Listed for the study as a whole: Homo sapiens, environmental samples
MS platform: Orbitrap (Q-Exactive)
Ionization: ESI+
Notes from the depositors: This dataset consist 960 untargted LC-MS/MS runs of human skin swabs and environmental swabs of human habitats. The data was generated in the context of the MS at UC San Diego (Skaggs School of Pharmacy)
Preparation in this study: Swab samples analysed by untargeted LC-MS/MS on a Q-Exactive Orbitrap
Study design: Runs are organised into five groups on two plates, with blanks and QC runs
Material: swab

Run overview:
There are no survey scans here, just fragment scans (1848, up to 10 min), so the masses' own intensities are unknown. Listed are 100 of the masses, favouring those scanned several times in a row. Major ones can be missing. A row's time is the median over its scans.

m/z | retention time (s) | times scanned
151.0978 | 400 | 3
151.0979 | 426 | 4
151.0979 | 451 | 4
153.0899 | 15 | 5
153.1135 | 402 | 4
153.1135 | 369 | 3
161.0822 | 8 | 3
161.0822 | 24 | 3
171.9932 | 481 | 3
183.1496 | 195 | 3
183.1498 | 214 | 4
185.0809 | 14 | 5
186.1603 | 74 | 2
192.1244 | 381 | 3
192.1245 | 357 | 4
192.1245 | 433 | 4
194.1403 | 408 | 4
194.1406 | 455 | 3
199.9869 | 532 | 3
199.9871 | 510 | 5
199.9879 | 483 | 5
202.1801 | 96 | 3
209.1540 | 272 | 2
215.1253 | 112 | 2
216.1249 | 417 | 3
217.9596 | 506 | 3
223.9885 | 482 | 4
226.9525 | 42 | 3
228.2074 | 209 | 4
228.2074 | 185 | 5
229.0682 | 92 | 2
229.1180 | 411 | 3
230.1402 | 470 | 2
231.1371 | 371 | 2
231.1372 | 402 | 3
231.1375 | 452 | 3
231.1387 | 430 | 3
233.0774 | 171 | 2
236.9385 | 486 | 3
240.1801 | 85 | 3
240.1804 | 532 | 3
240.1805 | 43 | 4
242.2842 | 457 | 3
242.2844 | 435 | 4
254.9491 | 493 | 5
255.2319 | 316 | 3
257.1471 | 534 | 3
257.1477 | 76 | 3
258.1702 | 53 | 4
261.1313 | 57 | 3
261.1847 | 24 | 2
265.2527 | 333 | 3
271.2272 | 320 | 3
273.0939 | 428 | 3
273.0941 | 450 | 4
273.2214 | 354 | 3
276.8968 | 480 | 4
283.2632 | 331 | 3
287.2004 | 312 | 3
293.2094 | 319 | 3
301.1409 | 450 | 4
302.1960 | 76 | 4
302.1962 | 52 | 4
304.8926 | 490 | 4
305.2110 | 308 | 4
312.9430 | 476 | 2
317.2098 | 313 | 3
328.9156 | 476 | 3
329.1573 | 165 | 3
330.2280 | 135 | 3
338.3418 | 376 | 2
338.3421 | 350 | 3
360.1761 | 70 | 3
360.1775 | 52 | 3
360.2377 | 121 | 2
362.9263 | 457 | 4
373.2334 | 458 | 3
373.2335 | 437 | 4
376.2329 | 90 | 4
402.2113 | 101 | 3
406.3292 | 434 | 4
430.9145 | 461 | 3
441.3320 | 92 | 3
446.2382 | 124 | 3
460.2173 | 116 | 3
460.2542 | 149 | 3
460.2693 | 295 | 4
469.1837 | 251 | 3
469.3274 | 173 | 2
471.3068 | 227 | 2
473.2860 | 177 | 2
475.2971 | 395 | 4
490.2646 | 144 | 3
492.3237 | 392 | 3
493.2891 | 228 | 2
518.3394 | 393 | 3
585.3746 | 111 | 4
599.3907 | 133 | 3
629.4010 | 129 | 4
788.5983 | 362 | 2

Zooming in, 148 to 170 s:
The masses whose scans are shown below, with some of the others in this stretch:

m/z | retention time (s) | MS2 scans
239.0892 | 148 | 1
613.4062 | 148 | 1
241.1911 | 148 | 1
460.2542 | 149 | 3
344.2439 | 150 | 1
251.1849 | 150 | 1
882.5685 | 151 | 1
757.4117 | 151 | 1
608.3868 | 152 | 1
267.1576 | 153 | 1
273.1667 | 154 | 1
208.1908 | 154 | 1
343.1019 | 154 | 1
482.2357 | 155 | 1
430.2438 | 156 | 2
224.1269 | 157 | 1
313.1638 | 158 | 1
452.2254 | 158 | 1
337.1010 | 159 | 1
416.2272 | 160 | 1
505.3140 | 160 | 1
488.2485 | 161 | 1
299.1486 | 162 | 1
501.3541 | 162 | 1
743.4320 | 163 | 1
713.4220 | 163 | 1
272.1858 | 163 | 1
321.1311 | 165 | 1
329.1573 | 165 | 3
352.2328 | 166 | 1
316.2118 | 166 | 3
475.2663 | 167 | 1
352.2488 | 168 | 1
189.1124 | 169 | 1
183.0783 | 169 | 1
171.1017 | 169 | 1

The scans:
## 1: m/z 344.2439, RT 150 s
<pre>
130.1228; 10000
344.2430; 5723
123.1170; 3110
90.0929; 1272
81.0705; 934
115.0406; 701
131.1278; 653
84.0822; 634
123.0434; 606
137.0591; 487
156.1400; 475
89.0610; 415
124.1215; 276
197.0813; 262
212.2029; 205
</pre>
Best ion formula, uncertain: C18H34NO5+. The call may need more than this one scan. Confidence 0.70.
Chance of each structure for C18H33NO5 [M+H]+: CC(C)OC(=O)CCC(=O)OCCN1C(C)(C)CC(O)CC1(C)C (in silico), p=0.05; COC(C)C(=O)CCC(=O)OCCN1C(C)(C)CC(O)CC1(C)C, p=0.04; CCCOC(=O)CCC(=O)OCCN1C(C)(C)CC(O)CC1(C)C (in silico), p=0.03; something else, p=0.88
Peak assignments: 81.0705 C6H9+; 123.1170 C9H15+; 130.1228 C7H16NO+; 344.2430 precursor

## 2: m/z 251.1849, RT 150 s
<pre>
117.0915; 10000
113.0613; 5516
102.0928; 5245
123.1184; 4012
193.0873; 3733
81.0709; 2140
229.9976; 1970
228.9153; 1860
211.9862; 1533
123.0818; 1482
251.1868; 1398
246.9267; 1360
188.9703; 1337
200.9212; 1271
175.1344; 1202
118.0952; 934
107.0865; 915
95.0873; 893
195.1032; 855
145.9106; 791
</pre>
Best ion formula, uncertain: C12H27O5+.

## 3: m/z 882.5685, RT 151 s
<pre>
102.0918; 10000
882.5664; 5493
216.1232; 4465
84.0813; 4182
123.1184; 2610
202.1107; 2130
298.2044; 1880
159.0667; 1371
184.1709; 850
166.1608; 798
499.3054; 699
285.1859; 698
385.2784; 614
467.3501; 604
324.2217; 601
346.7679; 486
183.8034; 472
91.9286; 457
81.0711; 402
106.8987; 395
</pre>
Fragments with one fitting formula: 102.0918 C5H12NO+, 84.0813 C5H10N+.

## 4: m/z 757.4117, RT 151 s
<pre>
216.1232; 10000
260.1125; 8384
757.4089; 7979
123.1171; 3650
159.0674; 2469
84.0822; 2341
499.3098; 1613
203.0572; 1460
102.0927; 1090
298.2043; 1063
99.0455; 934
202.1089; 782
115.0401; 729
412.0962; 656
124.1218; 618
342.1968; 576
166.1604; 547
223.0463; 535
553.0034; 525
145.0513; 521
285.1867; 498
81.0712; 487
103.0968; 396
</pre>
Fragments with one fitting formula: 166.1604 C11H20N+, 145.0513 C7H5N4+, 123.1171 C9H15+, 115.0401 C5H7O3+.

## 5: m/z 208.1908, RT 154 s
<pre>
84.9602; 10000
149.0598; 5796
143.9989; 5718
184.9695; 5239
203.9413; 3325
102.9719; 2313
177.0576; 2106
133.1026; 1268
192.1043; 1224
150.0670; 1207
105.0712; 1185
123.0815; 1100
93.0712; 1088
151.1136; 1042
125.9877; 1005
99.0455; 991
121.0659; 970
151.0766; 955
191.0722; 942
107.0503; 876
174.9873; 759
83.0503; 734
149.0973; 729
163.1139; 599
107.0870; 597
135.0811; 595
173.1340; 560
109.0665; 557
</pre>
Best ion formula, uncertain: C10H26NO3+. The call may need more than this one scan. Some main peaks are unassigned, so the spectrum may be mixed.

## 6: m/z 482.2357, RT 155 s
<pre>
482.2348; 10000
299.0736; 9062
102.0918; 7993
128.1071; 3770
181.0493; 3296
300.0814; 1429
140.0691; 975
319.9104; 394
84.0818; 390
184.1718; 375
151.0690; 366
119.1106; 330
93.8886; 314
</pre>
Tentative formulas, best first: C22H37NNaO9+, score 0.36. Fragments with one fitting formula: 102.0918 C5H12NO+.

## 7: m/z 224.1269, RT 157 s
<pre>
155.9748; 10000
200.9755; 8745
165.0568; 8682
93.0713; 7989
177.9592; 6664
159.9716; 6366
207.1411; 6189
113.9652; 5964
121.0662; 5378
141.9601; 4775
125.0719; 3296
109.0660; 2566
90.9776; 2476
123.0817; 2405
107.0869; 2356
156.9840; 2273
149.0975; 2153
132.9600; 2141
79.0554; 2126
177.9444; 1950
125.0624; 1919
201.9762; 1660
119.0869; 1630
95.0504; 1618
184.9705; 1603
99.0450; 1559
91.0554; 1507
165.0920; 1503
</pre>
Fragments with one fitting formula: 99.0450 C5H7O2+.

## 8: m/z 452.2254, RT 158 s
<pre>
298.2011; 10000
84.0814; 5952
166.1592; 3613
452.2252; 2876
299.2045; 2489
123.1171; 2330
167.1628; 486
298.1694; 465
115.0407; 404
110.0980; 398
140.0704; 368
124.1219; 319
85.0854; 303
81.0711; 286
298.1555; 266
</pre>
Tentatively COC(=O)CCC(=O)OCCN1C(C)(C)CC(OC(=O)CCC(=O)OC)CC1(C)C (C21H35NO8, [M+Na]+). Confidence 0.52.
Chance of each structure for C21H35NO8 [M+Na]+: COC(=O)CCC(=O)OCCN1C(C)(C)CC(OC(=O)CCC(=O)OC)CC1(C)C, p=0.52; something else, p=0.48
Peak assignments: 84.0814 C5H10N+; 123.1171 C9H15+; 166.1592 C11H20N+; 452.2252 precursor

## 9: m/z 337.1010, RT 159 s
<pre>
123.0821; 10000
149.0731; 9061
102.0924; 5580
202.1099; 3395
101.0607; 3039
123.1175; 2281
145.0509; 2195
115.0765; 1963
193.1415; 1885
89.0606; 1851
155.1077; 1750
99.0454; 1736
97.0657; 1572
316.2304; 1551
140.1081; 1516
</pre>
Fragments with one fitting formula: 155.1077 C9H15O2+, 140.1081 C8H14NO+, 123.1175 C9H15+, 115.0765 C6H11O2+, 102.0924 C5H12NO+, 101.0607 C5H9O2+, 97.0657 C6H9O+, 89.0606 C4H9O2+.

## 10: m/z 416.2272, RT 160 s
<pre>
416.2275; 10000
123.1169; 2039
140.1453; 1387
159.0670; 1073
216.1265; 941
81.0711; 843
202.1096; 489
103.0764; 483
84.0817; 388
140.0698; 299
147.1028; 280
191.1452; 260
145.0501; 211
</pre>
Best ion formula, uncertain: C20H34NO8+. This scan alone may not settle the call.

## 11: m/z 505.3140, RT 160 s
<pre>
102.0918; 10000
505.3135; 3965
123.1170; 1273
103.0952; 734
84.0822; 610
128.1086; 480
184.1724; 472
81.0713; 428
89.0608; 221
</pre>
Fragments with one fitting formula: 123.1170 C9H15+, 102.0918 C5H12NO+.

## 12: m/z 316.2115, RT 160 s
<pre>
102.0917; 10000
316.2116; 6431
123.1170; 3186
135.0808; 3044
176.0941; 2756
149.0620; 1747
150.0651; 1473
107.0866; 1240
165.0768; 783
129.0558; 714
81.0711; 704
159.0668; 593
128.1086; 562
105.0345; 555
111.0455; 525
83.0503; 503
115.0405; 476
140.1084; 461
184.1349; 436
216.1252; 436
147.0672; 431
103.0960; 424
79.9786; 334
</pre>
Tentatively COC(=O)CCC(=O)OCCN1C(C)(C)CC(O)CC1(C)C (C16H29NO5, [M+H]+). Confidence 0.56.
Chance of each structure for C16H29NO5 [M+H]+: COC(=O)CCC(=O)OCCN1C(C)(C)CC(O)CC1(C)C, p=0.56; C=C(CC(=O)OC)OOCCN1C(C)(C)CC(O)CC1(C)C, p=0.05; something else, p=0.39
Peak assignments: 81.0711 C6H9+; 83.0503 C5H7O+; 102.0917 C5H12NO+; 105.0345 C7H5O+; 107.0866 C8H11+; 123.1170 C9H15+; 129.0558 C6H9O3+; 135.0808 C9H11O+; 140.1084 C8H14NO+; 165.0768 C6H13O5+; 316.2116 precursor

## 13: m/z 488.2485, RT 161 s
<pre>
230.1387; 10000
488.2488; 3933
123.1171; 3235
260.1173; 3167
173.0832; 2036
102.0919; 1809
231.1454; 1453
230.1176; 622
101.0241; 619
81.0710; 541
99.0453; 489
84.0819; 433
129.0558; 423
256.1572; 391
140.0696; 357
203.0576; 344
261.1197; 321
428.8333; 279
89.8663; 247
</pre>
Fragments with one fitting formula: 123.1171 C9H15+, 102.0919 C5H12NO+, 101.0241 C4H5O3+.

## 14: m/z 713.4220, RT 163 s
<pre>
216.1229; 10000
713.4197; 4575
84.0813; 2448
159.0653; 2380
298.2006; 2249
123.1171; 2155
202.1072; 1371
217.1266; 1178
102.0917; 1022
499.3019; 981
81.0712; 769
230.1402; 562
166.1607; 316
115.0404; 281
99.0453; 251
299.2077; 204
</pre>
Best ion formula, uncertain: C36H61N2O12+. Confidence 0.67.
Peak assignments: 84.0813 C5H10N+; 102.0917 C5H12NO+; 123.1171 C9H15+; 159.0653 C7H11O4+; 202.1072 C9H16NO4+; 216.1229 C10H18NO4+; 230.1402 C11H20NO4+; 499.3019 C25H43N2O8+; 713.4197 precursor

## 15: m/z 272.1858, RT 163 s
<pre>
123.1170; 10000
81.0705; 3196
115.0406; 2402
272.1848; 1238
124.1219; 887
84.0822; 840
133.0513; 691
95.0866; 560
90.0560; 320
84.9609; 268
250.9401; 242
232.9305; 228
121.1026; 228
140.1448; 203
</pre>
Composition C14H26NO4+; not identified further. This scan alone may not settle the call. Confidence 0.98.
Peak assignments: 81.0705 C6H9+; 95.0866 C7H11+; 123.1170 C9H15+; 272.1848 precursor

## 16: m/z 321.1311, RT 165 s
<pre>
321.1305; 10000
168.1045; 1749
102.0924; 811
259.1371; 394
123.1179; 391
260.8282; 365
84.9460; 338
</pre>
Composition C15H22NaO6+; not identified further. This ion alone may not settle the call.

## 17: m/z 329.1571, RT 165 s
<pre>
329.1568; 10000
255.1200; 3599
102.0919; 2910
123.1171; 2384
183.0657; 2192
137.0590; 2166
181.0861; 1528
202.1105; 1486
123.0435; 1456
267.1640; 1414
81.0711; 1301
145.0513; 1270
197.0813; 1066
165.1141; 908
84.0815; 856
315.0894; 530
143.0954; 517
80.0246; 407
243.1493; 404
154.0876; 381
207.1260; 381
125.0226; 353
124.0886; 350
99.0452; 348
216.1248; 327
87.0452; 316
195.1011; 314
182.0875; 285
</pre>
Tentative formulas, best first: C12H21N6O5+, score 0.10. Fragments with one fitting formula: 165.1141 C8H13N4+, 145.0513 C7H5N4+, 123.1171 C9H15+, 102.0919 C5H12NO+, 84.0815 C5H10N+, 80.0246 C3H2N3+.

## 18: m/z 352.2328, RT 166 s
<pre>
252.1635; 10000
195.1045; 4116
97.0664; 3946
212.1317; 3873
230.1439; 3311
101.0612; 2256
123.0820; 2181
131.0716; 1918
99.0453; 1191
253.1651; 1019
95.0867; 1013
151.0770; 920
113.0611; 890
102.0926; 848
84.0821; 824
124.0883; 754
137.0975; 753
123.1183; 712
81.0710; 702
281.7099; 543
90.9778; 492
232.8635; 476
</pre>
Composition C16H34NO7+; not identified further. This scan alone may not settle the call. Some main peaks are unassigned, so the spectrum may be mixed.

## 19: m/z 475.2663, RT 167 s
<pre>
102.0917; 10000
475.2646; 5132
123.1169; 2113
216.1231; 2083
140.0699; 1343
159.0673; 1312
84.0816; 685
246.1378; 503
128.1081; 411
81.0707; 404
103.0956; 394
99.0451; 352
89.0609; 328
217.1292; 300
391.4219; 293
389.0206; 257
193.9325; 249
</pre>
Fragments with one fitting formula: 123.1169 C9H15+, 102.0917 C5H12NO+, 84.0816 C5H10N+.

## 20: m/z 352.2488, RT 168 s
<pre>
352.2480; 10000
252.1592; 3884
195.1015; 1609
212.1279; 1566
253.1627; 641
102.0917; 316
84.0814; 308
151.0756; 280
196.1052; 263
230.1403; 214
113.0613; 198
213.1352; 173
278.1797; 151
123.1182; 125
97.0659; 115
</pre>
Best ion formula, uncertain: C20H34NO4+. Confidence 0.68.
Peak assignments: 84.0814 C5H10N+; 102.0917 C5H12NO+; 151.0756 C9H11O2+; 195.1015 C11H15O3+; 212.1279 C11H18NO3+; 230.1403 C11H20NO4+; 252.1592 C14H22NO3+; 352.2480 precursor

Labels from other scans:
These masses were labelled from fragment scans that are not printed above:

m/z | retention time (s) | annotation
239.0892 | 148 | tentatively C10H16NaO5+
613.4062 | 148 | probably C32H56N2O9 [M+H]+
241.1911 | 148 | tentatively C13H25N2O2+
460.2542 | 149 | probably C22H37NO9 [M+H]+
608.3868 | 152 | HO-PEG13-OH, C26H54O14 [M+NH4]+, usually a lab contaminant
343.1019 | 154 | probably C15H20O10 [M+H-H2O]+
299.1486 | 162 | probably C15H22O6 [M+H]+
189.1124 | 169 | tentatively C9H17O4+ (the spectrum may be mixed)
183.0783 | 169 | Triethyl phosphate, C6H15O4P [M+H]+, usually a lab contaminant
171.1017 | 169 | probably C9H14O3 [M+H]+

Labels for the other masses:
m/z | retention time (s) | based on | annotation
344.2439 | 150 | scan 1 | tentatively C18H34NO5+
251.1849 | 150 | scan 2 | tentatively C12H27O5+
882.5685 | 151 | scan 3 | unknown
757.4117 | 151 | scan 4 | unknown
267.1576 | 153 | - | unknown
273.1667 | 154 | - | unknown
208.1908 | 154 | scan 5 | tentatively C10H26NO3+ (the spectrum may be mixed)
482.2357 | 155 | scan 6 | unknown
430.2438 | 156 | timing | probably [M+H]+ of the molecule that gives 452.2254 (C21H35NO8), usually a lab contaminant
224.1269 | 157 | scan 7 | unknown
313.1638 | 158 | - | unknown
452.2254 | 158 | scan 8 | tentatively COC(=O)CCC(=O)OCCN1C(C)(C)CC(OC(=O)CCC(=O)OC)CC1(C)C, C21H35NO8 [M+Na]+, usually a lab contaminant
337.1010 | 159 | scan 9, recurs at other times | unknown (perhaps background, or a peak's tail)
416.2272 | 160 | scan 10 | tentatively C20H34NO8+
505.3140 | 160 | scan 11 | unknown
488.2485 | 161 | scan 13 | unknown
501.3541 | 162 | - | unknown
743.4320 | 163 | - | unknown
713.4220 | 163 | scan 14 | tentatively C36H61N2O12+
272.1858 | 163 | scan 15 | probably C14H26NO4+
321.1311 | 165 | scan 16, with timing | probably [M+Na]+ of the molecule that gives 299.1486 (C15H22O6)
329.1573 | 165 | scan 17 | unknown
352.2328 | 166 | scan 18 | probably C16H34NO7+ (the spectrum may be mixed)
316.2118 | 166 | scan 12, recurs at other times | tentatively COC(=O)CCC(=O)OCCN1C(C)(C)CC(O)CC1(C)C, C16H29NO5 [M+H]+, usually a lab contaminant (perhaps background, or a peak's tail)
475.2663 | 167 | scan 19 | unknown
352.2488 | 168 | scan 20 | tentatively C20H34NO4+

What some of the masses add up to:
- At 158 s, 2 masses probably come from one molecule, tentatively COC(=O)CCC(=O)OCCN1C(C)(C)CC(OC(=O)CCC(=O)OC)CC1(C)C (C21H35NO8), usually a lab contaminant: 452.2254 [M+Na]+ and 430.2438 [M+H]+.
- At 162 s, 2 masses probably come from one molecule, C15H22O6: 299.1486 [M+H]+ and 321.1311 [M+Na]+.